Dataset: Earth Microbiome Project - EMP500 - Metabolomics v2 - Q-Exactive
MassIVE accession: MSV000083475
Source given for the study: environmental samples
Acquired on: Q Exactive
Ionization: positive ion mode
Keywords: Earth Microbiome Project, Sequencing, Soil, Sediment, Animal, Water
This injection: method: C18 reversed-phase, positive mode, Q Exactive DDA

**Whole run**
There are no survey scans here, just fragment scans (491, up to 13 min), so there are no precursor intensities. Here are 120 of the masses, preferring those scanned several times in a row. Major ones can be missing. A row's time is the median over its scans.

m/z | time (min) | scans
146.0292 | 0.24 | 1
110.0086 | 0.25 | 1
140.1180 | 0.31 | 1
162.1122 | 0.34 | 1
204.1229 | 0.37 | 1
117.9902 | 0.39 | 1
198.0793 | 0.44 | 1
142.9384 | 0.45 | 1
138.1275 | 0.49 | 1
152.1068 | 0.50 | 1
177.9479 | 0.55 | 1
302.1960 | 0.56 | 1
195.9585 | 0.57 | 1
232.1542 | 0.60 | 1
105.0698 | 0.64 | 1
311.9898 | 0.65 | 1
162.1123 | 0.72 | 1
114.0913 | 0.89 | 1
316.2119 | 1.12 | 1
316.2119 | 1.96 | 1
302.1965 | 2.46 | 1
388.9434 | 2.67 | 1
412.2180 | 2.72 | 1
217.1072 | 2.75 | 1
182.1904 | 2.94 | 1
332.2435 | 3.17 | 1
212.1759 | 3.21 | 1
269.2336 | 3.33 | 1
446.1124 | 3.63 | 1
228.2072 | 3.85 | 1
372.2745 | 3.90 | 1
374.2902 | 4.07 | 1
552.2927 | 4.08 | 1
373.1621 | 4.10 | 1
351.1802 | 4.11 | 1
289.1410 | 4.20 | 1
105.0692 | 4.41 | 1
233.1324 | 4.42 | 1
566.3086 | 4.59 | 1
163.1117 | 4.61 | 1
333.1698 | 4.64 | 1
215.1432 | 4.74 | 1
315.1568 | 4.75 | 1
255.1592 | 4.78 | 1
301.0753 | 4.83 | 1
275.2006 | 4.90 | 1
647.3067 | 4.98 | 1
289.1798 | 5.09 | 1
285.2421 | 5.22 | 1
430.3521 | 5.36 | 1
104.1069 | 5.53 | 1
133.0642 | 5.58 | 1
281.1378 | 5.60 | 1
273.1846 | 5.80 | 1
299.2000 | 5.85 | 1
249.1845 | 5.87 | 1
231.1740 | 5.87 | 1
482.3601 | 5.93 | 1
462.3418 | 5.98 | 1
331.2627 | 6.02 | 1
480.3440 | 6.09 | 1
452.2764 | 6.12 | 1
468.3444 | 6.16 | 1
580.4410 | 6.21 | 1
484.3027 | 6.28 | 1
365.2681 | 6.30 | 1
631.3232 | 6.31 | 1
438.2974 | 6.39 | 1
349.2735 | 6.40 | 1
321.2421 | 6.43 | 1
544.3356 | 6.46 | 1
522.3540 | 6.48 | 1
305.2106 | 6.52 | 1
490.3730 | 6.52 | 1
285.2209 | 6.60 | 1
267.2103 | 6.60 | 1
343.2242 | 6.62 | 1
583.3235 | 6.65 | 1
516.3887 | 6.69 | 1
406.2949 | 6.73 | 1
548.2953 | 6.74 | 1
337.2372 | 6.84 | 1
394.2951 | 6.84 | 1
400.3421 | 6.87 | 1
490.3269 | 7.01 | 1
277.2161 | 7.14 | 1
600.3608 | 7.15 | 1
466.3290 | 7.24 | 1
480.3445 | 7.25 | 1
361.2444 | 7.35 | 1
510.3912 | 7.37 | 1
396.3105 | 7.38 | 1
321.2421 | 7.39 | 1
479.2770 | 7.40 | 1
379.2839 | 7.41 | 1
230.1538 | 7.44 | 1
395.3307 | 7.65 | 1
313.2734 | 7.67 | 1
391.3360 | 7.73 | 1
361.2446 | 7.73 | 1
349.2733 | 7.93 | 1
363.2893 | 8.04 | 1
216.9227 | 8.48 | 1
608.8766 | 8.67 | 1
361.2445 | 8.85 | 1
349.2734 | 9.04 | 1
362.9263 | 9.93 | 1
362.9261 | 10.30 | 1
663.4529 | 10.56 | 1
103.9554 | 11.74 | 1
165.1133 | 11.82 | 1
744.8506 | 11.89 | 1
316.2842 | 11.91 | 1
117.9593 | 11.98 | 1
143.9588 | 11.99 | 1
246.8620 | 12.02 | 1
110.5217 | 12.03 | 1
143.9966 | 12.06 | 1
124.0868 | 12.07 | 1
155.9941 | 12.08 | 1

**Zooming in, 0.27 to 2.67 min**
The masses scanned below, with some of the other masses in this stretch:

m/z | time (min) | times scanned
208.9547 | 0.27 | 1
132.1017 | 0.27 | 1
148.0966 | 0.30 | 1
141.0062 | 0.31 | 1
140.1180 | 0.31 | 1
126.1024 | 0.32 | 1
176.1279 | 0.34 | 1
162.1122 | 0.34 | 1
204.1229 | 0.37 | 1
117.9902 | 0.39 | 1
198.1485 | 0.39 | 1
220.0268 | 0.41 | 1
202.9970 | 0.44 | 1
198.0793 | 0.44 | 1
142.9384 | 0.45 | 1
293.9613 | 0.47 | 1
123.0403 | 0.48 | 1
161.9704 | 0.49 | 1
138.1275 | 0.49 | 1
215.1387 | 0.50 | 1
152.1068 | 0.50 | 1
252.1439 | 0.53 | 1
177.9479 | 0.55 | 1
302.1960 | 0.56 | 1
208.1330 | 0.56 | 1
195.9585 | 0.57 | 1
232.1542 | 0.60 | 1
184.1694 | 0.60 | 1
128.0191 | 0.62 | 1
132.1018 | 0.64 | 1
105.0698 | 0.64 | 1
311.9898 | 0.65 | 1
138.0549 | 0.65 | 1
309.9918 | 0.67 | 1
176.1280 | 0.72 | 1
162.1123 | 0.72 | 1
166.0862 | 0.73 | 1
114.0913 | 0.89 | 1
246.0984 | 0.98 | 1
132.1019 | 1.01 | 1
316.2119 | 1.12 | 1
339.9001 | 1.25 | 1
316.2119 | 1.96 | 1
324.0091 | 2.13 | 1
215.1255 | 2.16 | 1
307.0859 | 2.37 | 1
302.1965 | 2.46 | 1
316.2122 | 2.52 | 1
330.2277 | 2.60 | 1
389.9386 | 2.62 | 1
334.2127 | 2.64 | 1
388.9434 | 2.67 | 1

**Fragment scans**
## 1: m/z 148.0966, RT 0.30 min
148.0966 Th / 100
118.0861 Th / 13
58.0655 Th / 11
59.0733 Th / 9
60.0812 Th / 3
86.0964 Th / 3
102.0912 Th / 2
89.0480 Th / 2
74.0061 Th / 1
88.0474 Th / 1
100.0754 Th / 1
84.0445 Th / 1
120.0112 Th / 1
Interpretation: The ion is C6H14NO3+. Class: Carboxylic acids and derivatives.
Peak assignments: 58.0655 = C3H8N+ (C3H6O3 lost) | 60.0812 = C3H10N+ (C3H4O3 lost) | 84.0445 = C4H6NO+ | 86.0964 = C5H12N+ (CH2O3 lost) | 100.0754 = C5H10NO+ (CH4O2 lost) | 102.0912 = C5H12NO+ (CH2O2 lost) | 118.0861 = C5H12NO2+ (CH2O lost) | 148.0966 = C6H14NO3+ precursor

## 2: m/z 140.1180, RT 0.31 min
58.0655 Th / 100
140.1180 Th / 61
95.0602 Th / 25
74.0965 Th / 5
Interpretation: The ion is C7H14N3+.
Peak assignments: 58.0655 = C3H8N+ (C4H6N2 lost) | 74.0965 = C4H12N+ (C3H2N2 lost) | 95.0602 = C5H7N2+ (C2H7N lost) | 140.1180 = C7H14N3+ precursor

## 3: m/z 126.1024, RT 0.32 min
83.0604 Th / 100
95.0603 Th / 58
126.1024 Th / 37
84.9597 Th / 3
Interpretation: C6H12N3+; most likely C6H11N3 as [M+H]+. No structure assigned.
Structure candidates for C6H11N3 [M+H]+, most likely first: 35% N-alpha-methylhistamine, CNCCc1cnc[nH]1 | 29% 1-Methylhistamine, Cn1cnc(CCN)c1 | 36% other
Peak assignments: 83.0604 = C4H7N2+ (C2H5N lost) | 95.0603 = C5H7N2+ (CH5N lost) | 126.1024 = C6H12N3+ precursor

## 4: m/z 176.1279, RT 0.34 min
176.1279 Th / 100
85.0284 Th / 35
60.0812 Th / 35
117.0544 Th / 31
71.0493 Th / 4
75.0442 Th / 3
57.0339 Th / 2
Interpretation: The ion is C8H18NO3+.
Peak assignments: 57.0339 = C3H5O+ (C5H13NO2 lost) | 60.0812 = C3H10N+ (C5H8O3 lost) | 71.0493 = C4H7O+ (C4H11NO2 lost) | 75.0442 = C3H7O2+ (C5H11NO lost) | 85.0284 = C4H5O2+ | 117.0544 = C5H9O3+ (C3H9N lost) | 176.1279 = C8H18NO3+ precursor

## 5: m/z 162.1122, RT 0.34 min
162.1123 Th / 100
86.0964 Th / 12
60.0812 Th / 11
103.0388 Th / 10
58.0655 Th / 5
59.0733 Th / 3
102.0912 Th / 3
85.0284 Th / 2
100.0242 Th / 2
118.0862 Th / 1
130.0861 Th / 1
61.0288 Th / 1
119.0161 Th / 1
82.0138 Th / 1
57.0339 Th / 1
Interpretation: The ion is C7H16NO3+.
Peak assignments: 57.0339 = C3H5O+ (C4H11NO2 lost) | 58.0655 = C3H8N+ (C4H8O3 lost) | 60.0812 = C3H10N+ (C4H6O3 lost) | 61.0288 = C2H5O2+ (C5H11NO lost) | 85.0284 = C4H5O2+ | 86.0964 = C5H12N+ (C2H4O3 lost) | 102.0912 = C5H12NO+ (C2H4O2 lost) | 103.0388 = C4H7O3+ (C3H9N lost) | 118.0862 = C5H12NO2+ (C2H4O lost) | 130.0861 = C6H12NO2+ (CH4O lost) | 162.1123 = C7H16NO3+ precursor

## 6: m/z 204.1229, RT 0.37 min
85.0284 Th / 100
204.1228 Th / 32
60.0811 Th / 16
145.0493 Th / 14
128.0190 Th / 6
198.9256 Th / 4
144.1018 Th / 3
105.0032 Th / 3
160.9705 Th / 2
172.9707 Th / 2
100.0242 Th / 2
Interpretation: The ion is C9H18NO4+. Class: Carboxylic acids and derivatives.
Peak assignments: 60.0811 = C3H10N+ (C6H8O4 lost) | 85.0284 = C4H5O2+ (C5H13NO2 lost) | 145.0493 = C6H9O4+ (C3H9N lost) | 204.1228 = C9H18NO4+ precursor

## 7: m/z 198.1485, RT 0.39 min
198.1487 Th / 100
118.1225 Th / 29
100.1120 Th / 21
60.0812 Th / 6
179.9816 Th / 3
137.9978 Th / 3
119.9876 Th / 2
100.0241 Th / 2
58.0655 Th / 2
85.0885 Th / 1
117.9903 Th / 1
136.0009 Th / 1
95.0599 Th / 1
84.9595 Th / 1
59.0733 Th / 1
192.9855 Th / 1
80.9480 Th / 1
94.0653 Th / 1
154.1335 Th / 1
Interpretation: The ion is C11H20NO2+.
Peak assignments: 58.0655 = C3H8N+ (C8H12O2 lost) | 60.0812 = C3H10N+ (C8H10O2 lost) | 100.1120 = C6H14N+ (C5H6O2 lost) | 118.1225 = C6H16NO+ (C5H4O lost) | 198.1487 = C11H20NO2+ precursor

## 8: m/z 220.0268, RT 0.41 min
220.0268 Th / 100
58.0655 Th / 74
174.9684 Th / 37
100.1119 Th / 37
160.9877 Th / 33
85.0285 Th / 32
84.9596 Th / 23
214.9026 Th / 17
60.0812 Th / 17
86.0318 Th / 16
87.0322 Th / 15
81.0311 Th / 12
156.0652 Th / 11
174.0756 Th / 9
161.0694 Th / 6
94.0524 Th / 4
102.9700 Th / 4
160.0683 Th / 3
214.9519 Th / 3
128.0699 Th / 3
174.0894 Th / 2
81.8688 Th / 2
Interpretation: Losses from the precursor: C2H7N to 174.9684. Small ions: 156.0652 C7H10NO3+, 85.0285 C4H5O2+, 58.0655 C3H8N+. Often a marker: 85.0285 (the acylcarnitine marker); isomers are possible. No confident formula. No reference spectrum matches.

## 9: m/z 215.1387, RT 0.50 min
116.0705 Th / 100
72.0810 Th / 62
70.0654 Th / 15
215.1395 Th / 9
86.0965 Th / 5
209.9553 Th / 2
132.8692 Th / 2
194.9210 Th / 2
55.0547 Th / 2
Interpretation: [M+H]+ of Valylproline (C10H18N2O3); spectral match. CC(C)C(N)C(=O)N1CCCC1C(=O)O. Class: Carboxylic acids and derivatives.
Peak assignments: 55.0547 = C4H7+ (C6H12N2O3 lost) | 70.0654 = C4H8N+ pyrrolinium (proline/pyrrolidine immonium) | 72.0810 = C4H10N+ valine immonium | 86.0965 = C5H12N+ (C5H7NO3 lost) | 116.0705 = C5H10NO2+ (*N1CCCC1C(=O)O) | 215.1395 = C10H19N2O3+ precursor

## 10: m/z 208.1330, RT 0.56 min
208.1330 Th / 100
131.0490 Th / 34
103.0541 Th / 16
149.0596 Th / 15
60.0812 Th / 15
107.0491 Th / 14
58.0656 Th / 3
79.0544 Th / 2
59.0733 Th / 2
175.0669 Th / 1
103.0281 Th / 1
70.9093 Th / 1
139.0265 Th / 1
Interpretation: The ion is C12H18NO2+.
Peak assignments: 58.0656 = C3H8N+ (C9H10O2 lost) | 60.0812 = C3H10N+ (C9H8O2 lost) | 79.0544 = C6H7+ (C6H11NO2 lost) | 103.0541 = C8H7+ (C4H11NO2 lost) | 107.0491 = C7H7O+ (C5H11NO lost) | 131.0490 = C9H7O+ | 149.0596 = C9H9O2+ (C3H9N lost) | 208.1330 = C12H18NO2+ precursor

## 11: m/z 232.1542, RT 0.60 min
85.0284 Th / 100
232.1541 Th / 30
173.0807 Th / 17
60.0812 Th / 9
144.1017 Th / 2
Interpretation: [M]+ of CAR 4:0, C11H22NO4; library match, given at the level the spectrum supports. Belongs to acylcarnitine.
Peak assignments: 60.0812 = C3H10N+ (C8H12O4 lost) | 85.0284 = C4H5O2+ (C7H17NO2 lost) | 144.1017 = C7H14NO2+ (C4H8O2 lost) | 173.0807 = C8H13O4+ (C3H9N lost) | 232.1541 = C11H22NO4+ precursor

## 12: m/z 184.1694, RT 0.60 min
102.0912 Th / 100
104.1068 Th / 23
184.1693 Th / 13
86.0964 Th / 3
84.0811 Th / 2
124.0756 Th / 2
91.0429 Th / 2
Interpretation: The ion is C11H22NO+.
Peak assignments: 102.0912 = C5H12NO+ (C6H10 lost) | 104.1068 = C5H14NO+ (C6H8 lost) | 184.1693 = C11H22NO+ precursor

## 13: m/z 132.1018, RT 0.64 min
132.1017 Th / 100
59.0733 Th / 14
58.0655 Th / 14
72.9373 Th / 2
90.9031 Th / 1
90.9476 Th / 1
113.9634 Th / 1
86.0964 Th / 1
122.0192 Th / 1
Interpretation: The ion is C6H14NO2+.
Structure candidates for C6H13NO2 [M+H]+, most likely first: 27% Alanine betaine, CC(C(=O)[O-])[N+](C)(C)C | 73% other
Peak assignments: 58.0655 = C3H8N+ (C3H6O2 lost) | 86.0964 = C5H12N+ (CH2O2 lost) | 132.1017 = C6H14NO2+ precursor

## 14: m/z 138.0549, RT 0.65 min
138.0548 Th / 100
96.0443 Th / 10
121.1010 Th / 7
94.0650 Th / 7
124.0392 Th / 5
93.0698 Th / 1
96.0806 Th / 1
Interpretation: The ion is C7H8NO2+. Class: Pyridines and derivatives.
Peak assignments: 94.0650 = C6H8N+ (CO2 lost) | 96.0443 = C5H6NO+ (C2H2O lost) | 124.0392 = C6H6NO2+ (CH2 lost) | 138.0548 = C7H8NO2+ precursor

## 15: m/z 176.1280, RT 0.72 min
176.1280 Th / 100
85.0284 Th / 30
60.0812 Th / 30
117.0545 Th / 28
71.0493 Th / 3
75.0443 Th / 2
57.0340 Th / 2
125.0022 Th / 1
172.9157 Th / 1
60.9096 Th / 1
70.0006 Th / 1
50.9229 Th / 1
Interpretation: The ion is C8H18NO3+.
Structure candidates for C8H18NO3 [M]+, most likely first: 11% (3-carboxy-2-methoxypropyl)-trimethylazanium, COC(CC(=O)O)C[N+](C)(C)C | 4% [(2R)-2-hydroxy-4-methoxy-4-oxobutyl]-trimethylazanium, COC(=O)CC(O)C[N+](C)(C)C | 85% other
Peak assignments: 57.0340 = C3H5O+ (C5H13NO2 lost) | 60.0812 = C3H10N+ (C5H8O3 lost) | 71.0493 = C4H7O+ (C4H11NO2 lost) | 75.0443 = C3H7O2+ (C5H11NO lost) | 85.0284 = C4H5O2+ | 117.0545 = C5H9O3+ (C3H9N lost) | 176.1280 = C8H18NO3+ precursor

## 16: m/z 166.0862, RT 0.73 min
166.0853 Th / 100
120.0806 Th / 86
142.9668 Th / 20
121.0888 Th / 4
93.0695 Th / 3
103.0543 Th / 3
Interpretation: The ion is C9H12NO2+.
Peak assignments: 120.0806 = C8H10N+ (CH2O2 lost) | 166.0853 = C9H12NO2+ precursor

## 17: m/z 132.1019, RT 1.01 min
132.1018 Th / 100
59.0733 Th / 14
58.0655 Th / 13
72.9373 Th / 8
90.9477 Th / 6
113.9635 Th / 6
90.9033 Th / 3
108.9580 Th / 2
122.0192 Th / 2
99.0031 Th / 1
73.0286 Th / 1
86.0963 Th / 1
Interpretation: The ion is C6H14NO2+.
Structure candidates, most likely first: 37% Alanine betaine, CC(C(=O)[O-])[N+](C)(C)C as [M+H]+ | 5% Beta-alanine betaine, C[N+](C)(C)CCC(=O)[O-] as [M+H]+ | 5% (3-hydroxy-2-oxopropyl)-trimethylazanium, C[N+](C)(C)CC(=O)CO as [M]+ | 4% (1-hydroxy-2-oxopropyl)-trimethylazanium, CC(=O)C(O)[N+](C)(C)C as [M]+ | 49% other
Peak assignments: 58.0655 = C3H8N+ (C3H6O2 lost) | 73.0286 = C3H5O2+ (C3H9N lost) | 86.0963 = C5H12N+ (CH2O2 lost) | 132.1018 = C6H14NO2+ precursor

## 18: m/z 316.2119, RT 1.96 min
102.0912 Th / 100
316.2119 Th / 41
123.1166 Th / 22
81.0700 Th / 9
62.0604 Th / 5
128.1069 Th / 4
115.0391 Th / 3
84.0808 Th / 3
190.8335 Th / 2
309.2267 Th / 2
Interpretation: C16H30NO5+; most likely C16H29NO5 as [M+H]+. No structure assigned. Class: Fatty Acyls.
Structure candidates for C16H29NO5 [M+H]+, most likely first: 11% COC(=O)CCC(=O)OCCN1C(C)(C)CC(O)CC1(C)C | 3% CC1(C)CC(OC(=O)CCCC(=O)O)CC(C)(C)N1CCO (in silico) | 3% COC(=O)CCC(=O)OC1CC(C)(C)N(CCO)C(C)(C)C1 (in silico) | 83% other
Peak assignments: 62.0604 = C2H8NO+ | 81.0700 = C6H9+ | 102.0912 = C5H12NO+ | 123.1166 = C9H15+ (C7H15NO5 lost) | 128.1069 = C7H14NO+ (C9H16O4 lost) | 316.2119 = C16H30NO5+ precursor

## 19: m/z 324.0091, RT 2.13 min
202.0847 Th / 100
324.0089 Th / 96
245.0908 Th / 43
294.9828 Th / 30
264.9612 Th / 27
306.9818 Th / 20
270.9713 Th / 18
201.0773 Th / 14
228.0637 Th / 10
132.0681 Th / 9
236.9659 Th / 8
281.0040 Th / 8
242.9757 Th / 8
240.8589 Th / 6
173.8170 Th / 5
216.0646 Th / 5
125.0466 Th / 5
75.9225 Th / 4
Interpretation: C11H11BrN5O2+; most likely C11H10BrN5O2 as [M+H]+. No structure assigned. Class: Pyrroloazepines.
Peak assignments: 125.0466 = C4H5N4O+ (C7H6BrNO lost) | 201.0773 = C10H9N4O+ (CH2BrNO lost) | 202.0847 = C10H10N4O+• | 228.0637 = C11H8N4O2+• | 236.9659 = C9H6BrN2O+ (C2H5N3O lost) | 242.9757 = C8H8BrN2O2+ (C3H3N3 lost) | 245.0908 = C11H11N5O2+• | 264.9612 = C10H6BrN2O2+ (CH5N3 lost) | 281.0040 = C10H10BrN4O+ (HNCO lost) | 294.9828 = C10H8BrN4O2+ (CH3N lost) | 306.9818 = C11H8BrN4O2+ (NH3 lost) | 324.0089 = C11H11BrN5O2+ precursor

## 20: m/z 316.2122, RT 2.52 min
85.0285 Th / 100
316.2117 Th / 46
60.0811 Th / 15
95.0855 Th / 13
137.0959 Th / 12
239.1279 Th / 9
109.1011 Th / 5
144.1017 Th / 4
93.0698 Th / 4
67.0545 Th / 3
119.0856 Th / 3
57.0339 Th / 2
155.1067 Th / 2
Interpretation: acylcarnitine; CAR 9:1;O; C16H29NO5; [M+H]+.
Peak assignments: 60.0811 = C3H10N+ | 85.0285 = C4H5O2+ | 95.0855 = C7H11+ | 109.1011 = C8H13+ | 137.0959 = C9H13O+ (C7H17NO4 lost) | 239.1279 = C13H19O4+ | 316.2117 = C16H30NO5+ precursor

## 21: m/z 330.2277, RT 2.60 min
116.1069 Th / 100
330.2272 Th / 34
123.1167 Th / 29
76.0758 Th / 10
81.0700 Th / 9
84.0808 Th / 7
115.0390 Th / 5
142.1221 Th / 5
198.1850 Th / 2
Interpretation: C17H32NO5+; most likely C17H31NO5 as [M+H]+. No structure assigned. Class: Fatty Acyls.
Structure candidates for C17H31NO5 [M+H]+, most likely first: 9% COCCN1C(C)(C)CC(OC(=O)CCCC(=O)O)CC1(C)C (in silico) | 6% COCCN1C(C)(C)CC(OC(=O)CCC(=O)OC)CC1(C)C (in silico) | 85% other
Peak assignments: 76.0758 = C3H10NO+ | 81.0700 = C6H9+ | 84.0808 = C5H10N+ | 115.0390 = C5H7O3+ | 116.1069 = C6H14NO+ | 123.1167 = C9H15+ | 142.1221 = C8H16NO+ (C9H16O4 lost) | 330.2272 = C17H32NO5+ precursor

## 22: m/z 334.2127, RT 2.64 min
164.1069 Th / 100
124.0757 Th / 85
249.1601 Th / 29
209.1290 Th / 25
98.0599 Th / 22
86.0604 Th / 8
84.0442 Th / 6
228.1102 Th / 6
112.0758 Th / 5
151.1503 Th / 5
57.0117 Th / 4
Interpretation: C18H28N3O3+; most likely C18H27N3O3 as [M+H]+. No structure assigned.
Structure candidates for C18H27N3O3 [M+H]+, most likely first: 7% O=C1CCCN1C=CCC(CCN1CCCC1=O)N1CCCC1=O (in silico) | 3% O=C1CCCN1C1CC(N2CCCC2=O)CC(N2CCCC2=O)C1 (in silico) | 90% other
Peak assignments: 84.0442 = C4H6NO+ | 86.0604 = C4H8NO+ | 98.0599 = C5H8NO+ | 112.0758 = C6H10NO+ | 124.0757 = C7H10NO+ | 164.1069 = C10H14NO+ (C8H14N2O2 lost) | 209.1290 = C11H17N2O2+ (C7H11NO lost) | 249.1601 = C14H21N2O2+ (C4H7NO lost)

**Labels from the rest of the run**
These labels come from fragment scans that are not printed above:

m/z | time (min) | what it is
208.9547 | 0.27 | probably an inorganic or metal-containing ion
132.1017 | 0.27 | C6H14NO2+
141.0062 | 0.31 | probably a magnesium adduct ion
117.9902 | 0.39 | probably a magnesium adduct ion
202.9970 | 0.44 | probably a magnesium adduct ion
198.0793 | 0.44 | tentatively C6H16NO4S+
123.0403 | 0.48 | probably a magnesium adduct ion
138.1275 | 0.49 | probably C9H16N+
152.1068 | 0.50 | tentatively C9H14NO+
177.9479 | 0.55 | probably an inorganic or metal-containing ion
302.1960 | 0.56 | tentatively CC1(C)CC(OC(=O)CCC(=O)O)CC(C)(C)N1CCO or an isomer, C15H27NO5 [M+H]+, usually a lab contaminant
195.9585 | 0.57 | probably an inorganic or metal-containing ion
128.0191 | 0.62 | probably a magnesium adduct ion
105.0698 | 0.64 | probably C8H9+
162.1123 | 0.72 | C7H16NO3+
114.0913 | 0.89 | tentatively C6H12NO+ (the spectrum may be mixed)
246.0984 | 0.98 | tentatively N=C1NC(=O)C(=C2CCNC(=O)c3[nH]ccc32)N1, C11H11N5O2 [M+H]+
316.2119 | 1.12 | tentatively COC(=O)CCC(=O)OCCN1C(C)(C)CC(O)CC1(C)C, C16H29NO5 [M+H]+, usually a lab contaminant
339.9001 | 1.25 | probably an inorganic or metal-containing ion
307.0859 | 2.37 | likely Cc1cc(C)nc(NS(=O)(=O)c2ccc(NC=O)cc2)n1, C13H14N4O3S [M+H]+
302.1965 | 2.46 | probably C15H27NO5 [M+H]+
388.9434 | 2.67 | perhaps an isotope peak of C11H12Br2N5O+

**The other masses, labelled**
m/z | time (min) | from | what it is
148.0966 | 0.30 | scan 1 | C6H14NO3+
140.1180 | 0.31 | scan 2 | C7H14N3+
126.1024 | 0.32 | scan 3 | probably C6H11N3 [M+H]+
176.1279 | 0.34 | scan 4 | C8H18NO3+
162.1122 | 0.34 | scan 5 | C7H16NO3+
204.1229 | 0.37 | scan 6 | C9H18NO4+
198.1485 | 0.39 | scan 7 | C11H20NO2+
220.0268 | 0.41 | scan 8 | no label
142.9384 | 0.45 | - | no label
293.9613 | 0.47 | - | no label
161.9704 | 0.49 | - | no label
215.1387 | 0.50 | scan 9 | putatively Valylproline, C10H18N2O3 [M+H]+
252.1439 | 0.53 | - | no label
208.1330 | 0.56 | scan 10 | C12H18NO2+
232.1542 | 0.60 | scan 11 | putatively CAR 4:0, C11H22NO4 [M]+
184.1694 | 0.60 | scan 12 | C11H22NO+
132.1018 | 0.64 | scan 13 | C6H14NO2+
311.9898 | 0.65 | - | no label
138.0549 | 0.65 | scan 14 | C7H8NO2+
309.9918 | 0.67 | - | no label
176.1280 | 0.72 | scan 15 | C8H18NO3+
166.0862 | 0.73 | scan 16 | C9H12NO2+
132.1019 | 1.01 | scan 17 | C6H14NO2+
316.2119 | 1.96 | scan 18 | probably C16H29NO5 [M+H]+
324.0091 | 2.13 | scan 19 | probably C11H10BrN5O2 [M+H]+
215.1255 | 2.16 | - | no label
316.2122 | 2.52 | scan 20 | CAR 9:1;O, C16H29NO5 [M+H]+
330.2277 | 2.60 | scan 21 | probably C17H31NO5 [M+H]+
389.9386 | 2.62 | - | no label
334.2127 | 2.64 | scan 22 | probably C18H27N3O3 [M+H]+